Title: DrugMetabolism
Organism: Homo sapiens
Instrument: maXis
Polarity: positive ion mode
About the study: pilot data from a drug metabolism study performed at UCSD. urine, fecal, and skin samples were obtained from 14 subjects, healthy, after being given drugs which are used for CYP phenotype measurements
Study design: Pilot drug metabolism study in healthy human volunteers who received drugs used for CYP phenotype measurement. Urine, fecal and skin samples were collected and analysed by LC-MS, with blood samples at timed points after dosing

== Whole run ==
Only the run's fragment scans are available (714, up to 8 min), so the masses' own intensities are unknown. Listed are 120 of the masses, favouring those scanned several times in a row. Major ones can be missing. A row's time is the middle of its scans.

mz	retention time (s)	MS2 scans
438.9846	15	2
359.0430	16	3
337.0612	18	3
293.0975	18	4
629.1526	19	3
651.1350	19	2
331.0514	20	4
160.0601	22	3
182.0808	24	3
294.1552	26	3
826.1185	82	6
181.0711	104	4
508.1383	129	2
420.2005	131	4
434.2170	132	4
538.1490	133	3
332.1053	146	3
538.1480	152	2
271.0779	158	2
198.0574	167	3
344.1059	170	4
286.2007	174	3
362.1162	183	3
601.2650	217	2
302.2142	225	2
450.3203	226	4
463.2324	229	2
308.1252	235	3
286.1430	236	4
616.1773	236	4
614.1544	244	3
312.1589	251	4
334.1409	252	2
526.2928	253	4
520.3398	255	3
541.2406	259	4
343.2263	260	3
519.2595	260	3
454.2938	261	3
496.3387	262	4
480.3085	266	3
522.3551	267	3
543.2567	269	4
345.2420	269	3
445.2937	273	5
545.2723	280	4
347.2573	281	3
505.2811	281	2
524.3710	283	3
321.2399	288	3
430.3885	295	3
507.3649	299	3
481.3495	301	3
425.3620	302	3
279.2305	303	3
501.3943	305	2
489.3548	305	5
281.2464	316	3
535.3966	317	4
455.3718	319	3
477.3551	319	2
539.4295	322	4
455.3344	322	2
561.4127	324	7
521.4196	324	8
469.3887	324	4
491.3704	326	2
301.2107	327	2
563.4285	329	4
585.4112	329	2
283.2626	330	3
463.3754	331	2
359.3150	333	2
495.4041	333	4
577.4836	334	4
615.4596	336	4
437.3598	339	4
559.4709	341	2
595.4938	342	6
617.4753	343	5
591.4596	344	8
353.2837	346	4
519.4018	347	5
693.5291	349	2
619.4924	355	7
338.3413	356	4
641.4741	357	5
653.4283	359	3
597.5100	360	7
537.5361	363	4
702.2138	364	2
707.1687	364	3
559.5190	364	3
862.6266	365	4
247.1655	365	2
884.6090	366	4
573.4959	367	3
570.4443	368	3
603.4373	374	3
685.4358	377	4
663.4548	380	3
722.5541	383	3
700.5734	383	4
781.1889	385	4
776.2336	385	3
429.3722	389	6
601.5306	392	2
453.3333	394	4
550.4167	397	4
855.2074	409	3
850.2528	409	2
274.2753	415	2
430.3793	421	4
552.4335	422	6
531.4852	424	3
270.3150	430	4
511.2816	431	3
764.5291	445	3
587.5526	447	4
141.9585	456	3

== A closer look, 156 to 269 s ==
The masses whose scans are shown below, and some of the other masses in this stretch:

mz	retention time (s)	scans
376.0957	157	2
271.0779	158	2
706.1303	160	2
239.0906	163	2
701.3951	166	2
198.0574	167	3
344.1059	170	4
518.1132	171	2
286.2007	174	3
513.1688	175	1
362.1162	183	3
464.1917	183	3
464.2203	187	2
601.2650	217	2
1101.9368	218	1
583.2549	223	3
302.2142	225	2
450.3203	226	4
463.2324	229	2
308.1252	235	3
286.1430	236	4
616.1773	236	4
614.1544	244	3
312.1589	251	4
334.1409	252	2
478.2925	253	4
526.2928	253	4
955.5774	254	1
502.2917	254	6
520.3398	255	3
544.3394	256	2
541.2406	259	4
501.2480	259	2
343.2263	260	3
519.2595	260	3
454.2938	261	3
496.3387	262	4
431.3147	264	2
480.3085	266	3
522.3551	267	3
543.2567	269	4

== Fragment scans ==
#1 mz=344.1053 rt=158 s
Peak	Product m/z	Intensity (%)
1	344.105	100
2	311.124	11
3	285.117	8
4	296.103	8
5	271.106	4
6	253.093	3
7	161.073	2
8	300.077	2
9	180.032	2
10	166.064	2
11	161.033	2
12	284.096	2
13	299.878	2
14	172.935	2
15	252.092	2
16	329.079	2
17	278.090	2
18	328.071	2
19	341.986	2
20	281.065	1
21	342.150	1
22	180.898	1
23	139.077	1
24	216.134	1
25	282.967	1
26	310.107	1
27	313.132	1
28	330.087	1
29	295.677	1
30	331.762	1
Ion formula probably C17H18N3O3S+. This scan alone may not settle the call.

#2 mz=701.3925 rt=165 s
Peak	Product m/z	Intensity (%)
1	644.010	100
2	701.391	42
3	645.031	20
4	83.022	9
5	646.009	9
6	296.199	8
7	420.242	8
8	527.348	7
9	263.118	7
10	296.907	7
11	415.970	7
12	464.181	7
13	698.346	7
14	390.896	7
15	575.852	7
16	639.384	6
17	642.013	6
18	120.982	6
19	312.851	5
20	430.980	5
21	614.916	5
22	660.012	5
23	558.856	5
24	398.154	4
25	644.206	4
Ion formula probably C30H62NaO16+. Another ion of the same compound would help confirm this. Some main peaks are unassigned, so the spectrum may be mixed.

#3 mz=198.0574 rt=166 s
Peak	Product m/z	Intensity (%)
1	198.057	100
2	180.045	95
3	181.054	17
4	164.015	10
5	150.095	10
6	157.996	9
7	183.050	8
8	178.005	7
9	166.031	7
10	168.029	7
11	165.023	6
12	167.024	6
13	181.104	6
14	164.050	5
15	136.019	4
Ion formula probably C9H12NO2S+. This scan alone may not settle the call.

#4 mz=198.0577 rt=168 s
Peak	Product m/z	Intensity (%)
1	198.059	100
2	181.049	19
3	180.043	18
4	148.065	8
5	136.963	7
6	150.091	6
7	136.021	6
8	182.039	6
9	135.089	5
Ion formula probably C9H12NO2S+. This scan alone may not settle the call.

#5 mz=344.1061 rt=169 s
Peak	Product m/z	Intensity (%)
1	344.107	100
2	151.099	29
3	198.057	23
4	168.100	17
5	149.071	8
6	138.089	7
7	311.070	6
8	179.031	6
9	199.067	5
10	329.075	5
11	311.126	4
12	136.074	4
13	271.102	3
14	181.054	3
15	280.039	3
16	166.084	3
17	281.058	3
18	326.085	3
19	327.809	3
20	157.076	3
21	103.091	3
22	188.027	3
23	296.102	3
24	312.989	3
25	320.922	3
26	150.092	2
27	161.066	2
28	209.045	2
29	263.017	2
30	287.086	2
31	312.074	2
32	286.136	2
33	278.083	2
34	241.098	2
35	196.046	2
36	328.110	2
Ion formula probably C17H18N3O3S+.

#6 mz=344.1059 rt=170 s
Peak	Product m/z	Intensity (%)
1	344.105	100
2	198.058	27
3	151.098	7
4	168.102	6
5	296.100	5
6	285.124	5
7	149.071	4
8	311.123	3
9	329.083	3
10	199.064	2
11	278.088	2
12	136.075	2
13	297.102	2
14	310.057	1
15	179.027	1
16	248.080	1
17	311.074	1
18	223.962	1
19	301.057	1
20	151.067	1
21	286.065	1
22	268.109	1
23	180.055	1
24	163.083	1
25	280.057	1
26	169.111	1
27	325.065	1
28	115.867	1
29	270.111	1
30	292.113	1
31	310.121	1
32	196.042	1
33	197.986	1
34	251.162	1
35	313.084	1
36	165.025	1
C17H18N3O3S+; most likely C17H17N3O3S as [M+H]+. No structure assigned. (p = 0.78).
Peaks: 136.075: C8H10NO+ | 149.071: C8H9N2O+ (loss of C9H9NO2S) | 151.098: C9H13NO+• | 168.102: C9H14NO2+ (loss of C8H4N2OS) | 179.027: C8H7N2OS+ (loss of C9H11NO2) | 198.058: C9H12NO2S+ (loss of C8H6N2O) | 329.083: C16H15N3O3S+• | 344.105: C17H18N3O3S+ (precursor)

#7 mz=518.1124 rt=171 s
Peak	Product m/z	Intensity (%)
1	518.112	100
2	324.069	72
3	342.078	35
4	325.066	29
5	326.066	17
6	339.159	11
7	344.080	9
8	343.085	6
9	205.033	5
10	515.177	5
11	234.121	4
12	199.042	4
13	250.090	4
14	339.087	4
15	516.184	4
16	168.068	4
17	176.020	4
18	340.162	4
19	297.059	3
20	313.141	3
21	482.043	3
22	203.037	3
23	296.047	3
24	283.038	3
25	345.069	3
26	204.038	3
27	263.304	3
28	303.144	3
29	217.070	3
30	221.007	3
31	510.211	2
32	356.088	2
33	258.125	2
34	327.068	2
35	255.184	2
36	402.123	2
[M+H]+ of C24H21ClFN3O7; a weak lead is 1-hydroxymidazolam beta-glucuronide, O=C(O)C1OC(OCc2ncc3n2-c2ccc(Cl)cc2C(c2ccccc2F)=NC3)C(O)C(O)C1O or something close to it. (p = 0.61). Class: Benzodiazepines.
Peaks: 176.020: C2H7FNO7+ | 205.033: C7H9O7+ | 297.059: C17H11ClFN2+ | 324.069: C18H12ClFN3+ (loss of C6H10O7) | 339.159: C19H21N3O3+• | 345.069: C19H15ClFO3+ (loss of C5H7N3O4) | 518.112: C24H22ClFN3O7+ (precursor)

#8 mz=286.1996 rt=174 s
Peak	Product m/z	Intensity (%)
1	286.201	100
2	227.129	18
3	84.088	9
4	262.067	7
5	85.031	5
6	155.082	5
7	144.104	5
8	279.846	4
Ion formula C15H28NO4+; adduct and structure open. This scan alone may not settle the call.

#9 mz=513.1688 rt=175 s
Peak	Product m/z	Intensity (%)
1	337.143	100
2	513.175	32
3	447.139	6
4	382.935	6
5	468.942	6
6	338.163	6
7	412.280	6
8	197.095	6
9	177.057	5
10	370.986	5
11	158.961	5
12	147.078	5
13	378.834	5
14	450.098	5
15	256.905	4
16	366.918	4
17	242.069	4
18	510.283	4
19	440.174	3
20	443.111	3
Ion formula probably C25H30NaO10+. This scan alone may not settle the call. (p = 0.57).
Peaks: 147.078: C8H12NaO+ | 197.095: C14H13O+ | 337.143: C21H21O4+ (loss of C4H9NaO6) | 513.175: C25H30NaO10+ (precursor)

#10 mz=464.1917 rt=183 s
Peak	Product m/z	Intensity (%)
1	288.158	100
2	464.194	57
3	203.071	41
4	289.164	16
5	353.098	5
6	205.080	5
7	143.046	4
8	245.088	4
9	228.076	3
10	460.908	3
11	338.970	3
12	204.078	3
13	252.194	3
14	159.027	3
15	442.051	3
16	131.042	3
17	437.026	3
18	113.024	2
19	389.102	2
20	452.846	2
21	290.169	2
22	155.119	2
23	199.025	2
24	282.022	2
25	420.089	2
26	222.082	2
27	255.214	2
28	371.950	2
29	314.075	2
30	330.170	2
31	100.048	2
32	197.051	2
No confident match or formula.

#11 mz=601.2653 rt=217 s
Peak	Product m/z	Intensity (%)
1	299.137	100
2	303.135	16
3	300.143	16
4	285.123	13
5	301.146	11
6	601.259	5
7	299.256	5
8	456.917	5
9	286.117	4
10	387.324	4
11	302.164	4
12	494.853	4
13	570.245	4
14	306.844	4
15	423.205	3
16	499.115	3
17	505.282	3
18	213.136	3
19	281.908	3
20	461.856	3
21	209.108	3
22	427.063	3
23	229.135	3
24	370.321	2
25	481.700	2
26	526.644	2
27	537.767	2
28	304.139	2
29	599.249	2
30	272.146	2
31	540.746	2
C33H37N4O7+; most likely C33H36N4O7 as [M+H]+. No structure assigned. (p = 0.89). Class: Tetrapyrroles and derivatives.
Peaks: 285.123: C16H17N2O3+ | 286.117: C15H16N3O3+ | 299.137: C17H19N2O3+ | 301.146: C21H19NO+• | 302.164: C20H20N3+ | 303.135: C16H19N2O4+ | 601.259: C33H37N4O7+ (precursor)

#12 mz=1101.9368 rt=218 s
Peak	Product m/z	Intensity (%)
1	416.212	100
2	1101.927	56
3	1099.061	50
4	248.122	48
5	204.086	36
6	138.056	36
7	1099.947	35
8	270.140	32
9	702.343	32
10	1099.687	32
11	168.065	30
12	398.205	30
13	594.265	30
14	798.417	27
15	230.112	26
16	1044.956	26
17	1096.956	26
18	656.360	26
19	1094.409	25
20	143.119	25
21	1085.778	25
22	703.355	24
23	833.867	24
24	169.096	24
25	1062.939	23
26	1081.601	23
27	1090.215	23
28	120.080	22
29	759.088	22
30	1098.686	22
Small ions: 168.065 C8H10NO3+, 120.080 C8H10N+. Often a marker: 120.080 (phenylalanine immonium); isomers are possible.

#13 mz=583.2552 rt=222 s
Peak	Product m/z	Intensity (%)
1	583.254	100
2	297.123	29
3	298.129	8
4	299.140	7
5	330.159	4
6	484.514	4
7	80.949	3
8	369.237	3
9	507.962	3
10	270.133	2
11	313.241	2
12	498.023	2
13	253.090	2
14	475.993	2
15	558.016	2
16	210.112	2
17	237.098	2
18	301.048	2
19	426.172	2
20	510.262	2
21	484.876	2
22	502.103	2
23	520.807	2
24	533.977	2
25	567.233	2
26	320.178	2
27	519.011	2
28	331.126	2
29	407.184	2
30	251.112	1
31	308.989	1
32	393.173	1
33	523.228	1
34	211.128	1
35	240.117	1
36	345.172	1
Ion formula probably C33H35N4O6+. (p = 0.84).
Peaks: 210.112: C11H16NO3+ | 211.128: C7H19N2O5+ | 237.098: C10H13N4O3+ | 240.117: C7H18N3O6+ | 270.133: C13H20NO5+ | 297.123: C17H17N2O3+ | 299.140: C20H17N3+• | 330.159: C21H20N3O+ | 583.254: C33H35N4O6+ (precursor)

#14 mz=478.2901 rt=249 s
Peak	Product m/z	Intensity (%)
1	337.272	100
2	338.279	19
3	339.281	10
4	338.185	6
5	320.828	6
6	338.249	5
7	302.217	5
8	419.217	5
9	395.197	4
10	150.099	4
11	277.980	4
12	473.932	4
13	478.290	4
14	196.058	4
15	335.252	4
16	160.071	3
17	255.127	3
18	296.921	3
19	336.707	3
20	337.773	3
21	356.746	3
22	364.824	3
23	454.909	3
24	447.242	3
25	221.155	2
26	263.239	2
LPE 18:2, C23H44NO7P, [M+H]+; lysophosphatidylethanolamine by its class-specific fragments.
Peaks: 337.272: C21H37O3+ (loss of C2H8NO4P) | 419.217: C20H36O7P+ (loss of C3H9N) | 478.290: C23H45NO7P+ (precursor)

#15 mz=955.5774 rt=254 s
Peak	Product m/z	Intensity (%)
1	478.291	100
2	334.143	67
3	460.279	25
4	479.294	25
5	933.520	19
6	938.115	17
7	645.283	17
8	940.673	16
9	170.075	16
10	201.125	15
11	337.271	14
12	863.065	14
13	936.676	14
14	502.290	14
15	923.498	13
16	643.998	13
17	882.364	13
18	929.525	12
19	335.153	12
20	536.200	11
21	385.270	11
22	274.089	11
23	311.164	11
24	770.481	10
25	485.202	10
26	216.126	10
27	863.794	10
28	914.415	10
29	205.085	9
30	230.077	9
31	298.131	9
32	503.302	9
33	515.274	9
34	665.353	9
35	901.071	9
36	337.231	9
Elutes with scan 14, and together they fit one molecule, C23H44NO7P, as [M+H]+ there and [2M+H]+ here. That would make the ion C46H89N2O14P2+.
Peaks: 334.143: C21H20NO3+ | 337.231: C15H33N2O6+ | 460.279: C23H43NO6P+ | 478.291: C23H45NO7P+ | 536.200: C19H40NO12P2+

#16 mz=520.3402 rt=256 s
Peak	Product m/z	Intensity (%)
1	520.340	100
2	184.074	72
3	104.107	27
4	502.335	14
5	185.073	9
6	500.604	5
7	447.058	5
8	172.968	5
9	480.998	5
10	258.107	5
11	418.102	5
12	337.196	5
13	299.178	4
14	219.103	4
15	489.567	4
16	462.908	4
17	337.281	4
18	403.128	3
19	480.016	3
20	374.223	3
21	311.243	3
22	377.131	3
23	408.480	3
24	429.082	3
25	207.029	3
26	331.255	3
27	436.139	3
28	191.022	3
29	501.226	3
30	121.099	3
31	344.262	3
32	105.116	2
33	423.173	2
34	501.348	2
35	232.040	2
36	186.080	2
LPC 18:2, C26H50NO7P, [M+H]+; lysophosphatidylcholine by its class-specific fragments.
Peaks: 104.107: C5H14NO+ | 299.178: C16H28O3P+ | 520.340: C26H51NO7P+ (precursor)

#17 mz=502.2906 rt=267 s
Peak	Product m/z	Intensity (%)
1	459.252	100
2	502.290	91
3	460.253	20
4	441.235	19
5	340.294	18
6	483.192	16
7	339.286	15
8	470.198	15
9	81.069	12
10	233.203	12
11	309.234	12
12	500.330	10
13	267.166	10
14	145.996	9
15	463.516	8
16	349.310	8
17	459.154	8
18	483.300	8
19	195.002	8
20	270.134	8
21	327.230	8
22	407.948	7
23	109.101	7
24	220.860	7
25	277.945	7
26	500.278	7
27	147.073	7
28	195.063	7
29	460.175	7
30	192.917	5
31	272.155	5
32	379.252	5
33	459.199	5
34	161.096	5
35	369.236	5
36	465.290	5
Ion formula C23H46NNaO7P+; adduct and structure open.

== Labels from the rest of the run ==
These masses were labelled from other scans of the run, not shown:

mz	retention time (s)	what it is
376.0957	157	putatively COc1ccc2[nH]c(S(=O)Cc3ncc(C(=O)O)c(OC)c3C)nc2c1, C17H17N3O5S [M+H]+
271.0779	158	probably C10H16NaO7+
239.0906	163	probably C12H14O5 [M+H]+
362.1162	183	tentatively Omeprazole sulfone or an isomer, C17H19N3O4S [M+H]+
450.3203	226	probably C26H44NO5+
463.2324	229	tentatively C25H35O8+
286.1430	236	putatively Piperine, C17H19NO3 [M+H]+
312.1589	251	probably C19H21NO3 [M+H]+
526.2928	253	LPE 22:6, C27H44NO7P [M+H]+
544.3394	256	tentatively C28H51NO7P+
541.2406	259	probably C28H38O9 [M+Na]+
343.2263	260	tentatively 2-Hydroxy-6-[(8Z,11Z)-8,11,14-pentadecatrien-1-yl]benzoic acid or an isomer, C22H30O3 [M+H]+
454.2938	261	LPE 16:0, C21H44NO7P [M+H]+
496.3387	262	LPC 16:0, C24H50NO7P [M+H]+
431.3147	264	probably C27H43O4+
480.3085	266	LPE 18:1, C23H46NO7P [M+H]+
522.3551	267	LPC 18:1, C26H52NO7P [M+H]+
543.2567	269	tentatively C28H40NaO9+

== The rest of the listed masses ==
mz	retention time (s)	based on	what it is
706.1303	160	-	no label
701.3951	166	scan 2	tentatively C30H62NaO16+ (the spectrum may be mixed)
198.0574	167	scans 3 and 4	tentatively C9H12NO2S+
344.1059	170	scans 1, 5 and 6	probably C17H17N3O3S [M+H]+
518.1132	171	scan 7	tentatively 1-hydroxymidazolam beta-glucuronide or an isomer, C24H21ClFN3O7 [M+H]+
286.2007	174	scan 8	probably C15H28NO4+
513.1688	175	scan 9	tentatively C25H30NaO10+
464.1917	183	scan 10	no label
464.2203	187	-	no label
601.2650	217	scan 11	probably C33H36N4O7 [M+H]+
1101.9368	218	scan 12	no label
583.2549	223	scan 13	tentatively C33H35N4O6+
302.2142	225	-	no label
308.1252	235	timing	probably [M+Na]+ of the molecule that gives 286.1430 (putatively Piperine)
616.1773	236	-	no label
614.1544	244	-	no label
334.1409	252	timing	probably [M+Na]+ of the molecule that gives 312.1589 (C19H21NO3)
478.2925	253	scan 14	LPE 18:2, C23H44NO7P [M+H]+
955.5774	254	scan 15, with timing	probably [2M+H]+ of the molecule that gives 478.2925 (LPE 18:2)
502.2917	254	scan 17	probably C23H46NNaO7P+
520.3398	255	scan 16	LPC 18:2, C26H50NO7P [M+H]+
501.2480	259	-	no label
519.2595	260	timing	probably [M+H]+ of the molecule that gives 541.2406 (C28H38O9)

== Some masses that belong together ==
- At 236 s, 2 masses probably come from one molecule, putatively Piperine (C17H19NO3): 286.1430 [M+H]+ and 308.1252 [M+Na]+.
- At 251 s, 2 masses probably come from one molecule, C19H21NO3: 312.1589 [M+H]+ and 334.1409 [M+Na]+.
- At 253 s, 2 masses probably come from one molecule, LPE 18:2 (C23H44NO7P): 478.2925 [M+H]+ and 955.5774 [2M+H]+.
- At 259 s, 2 masses probably come from one molecule, C28H38O9: 541.2406 [M+Na]+ and 519.2595 [M+H]+.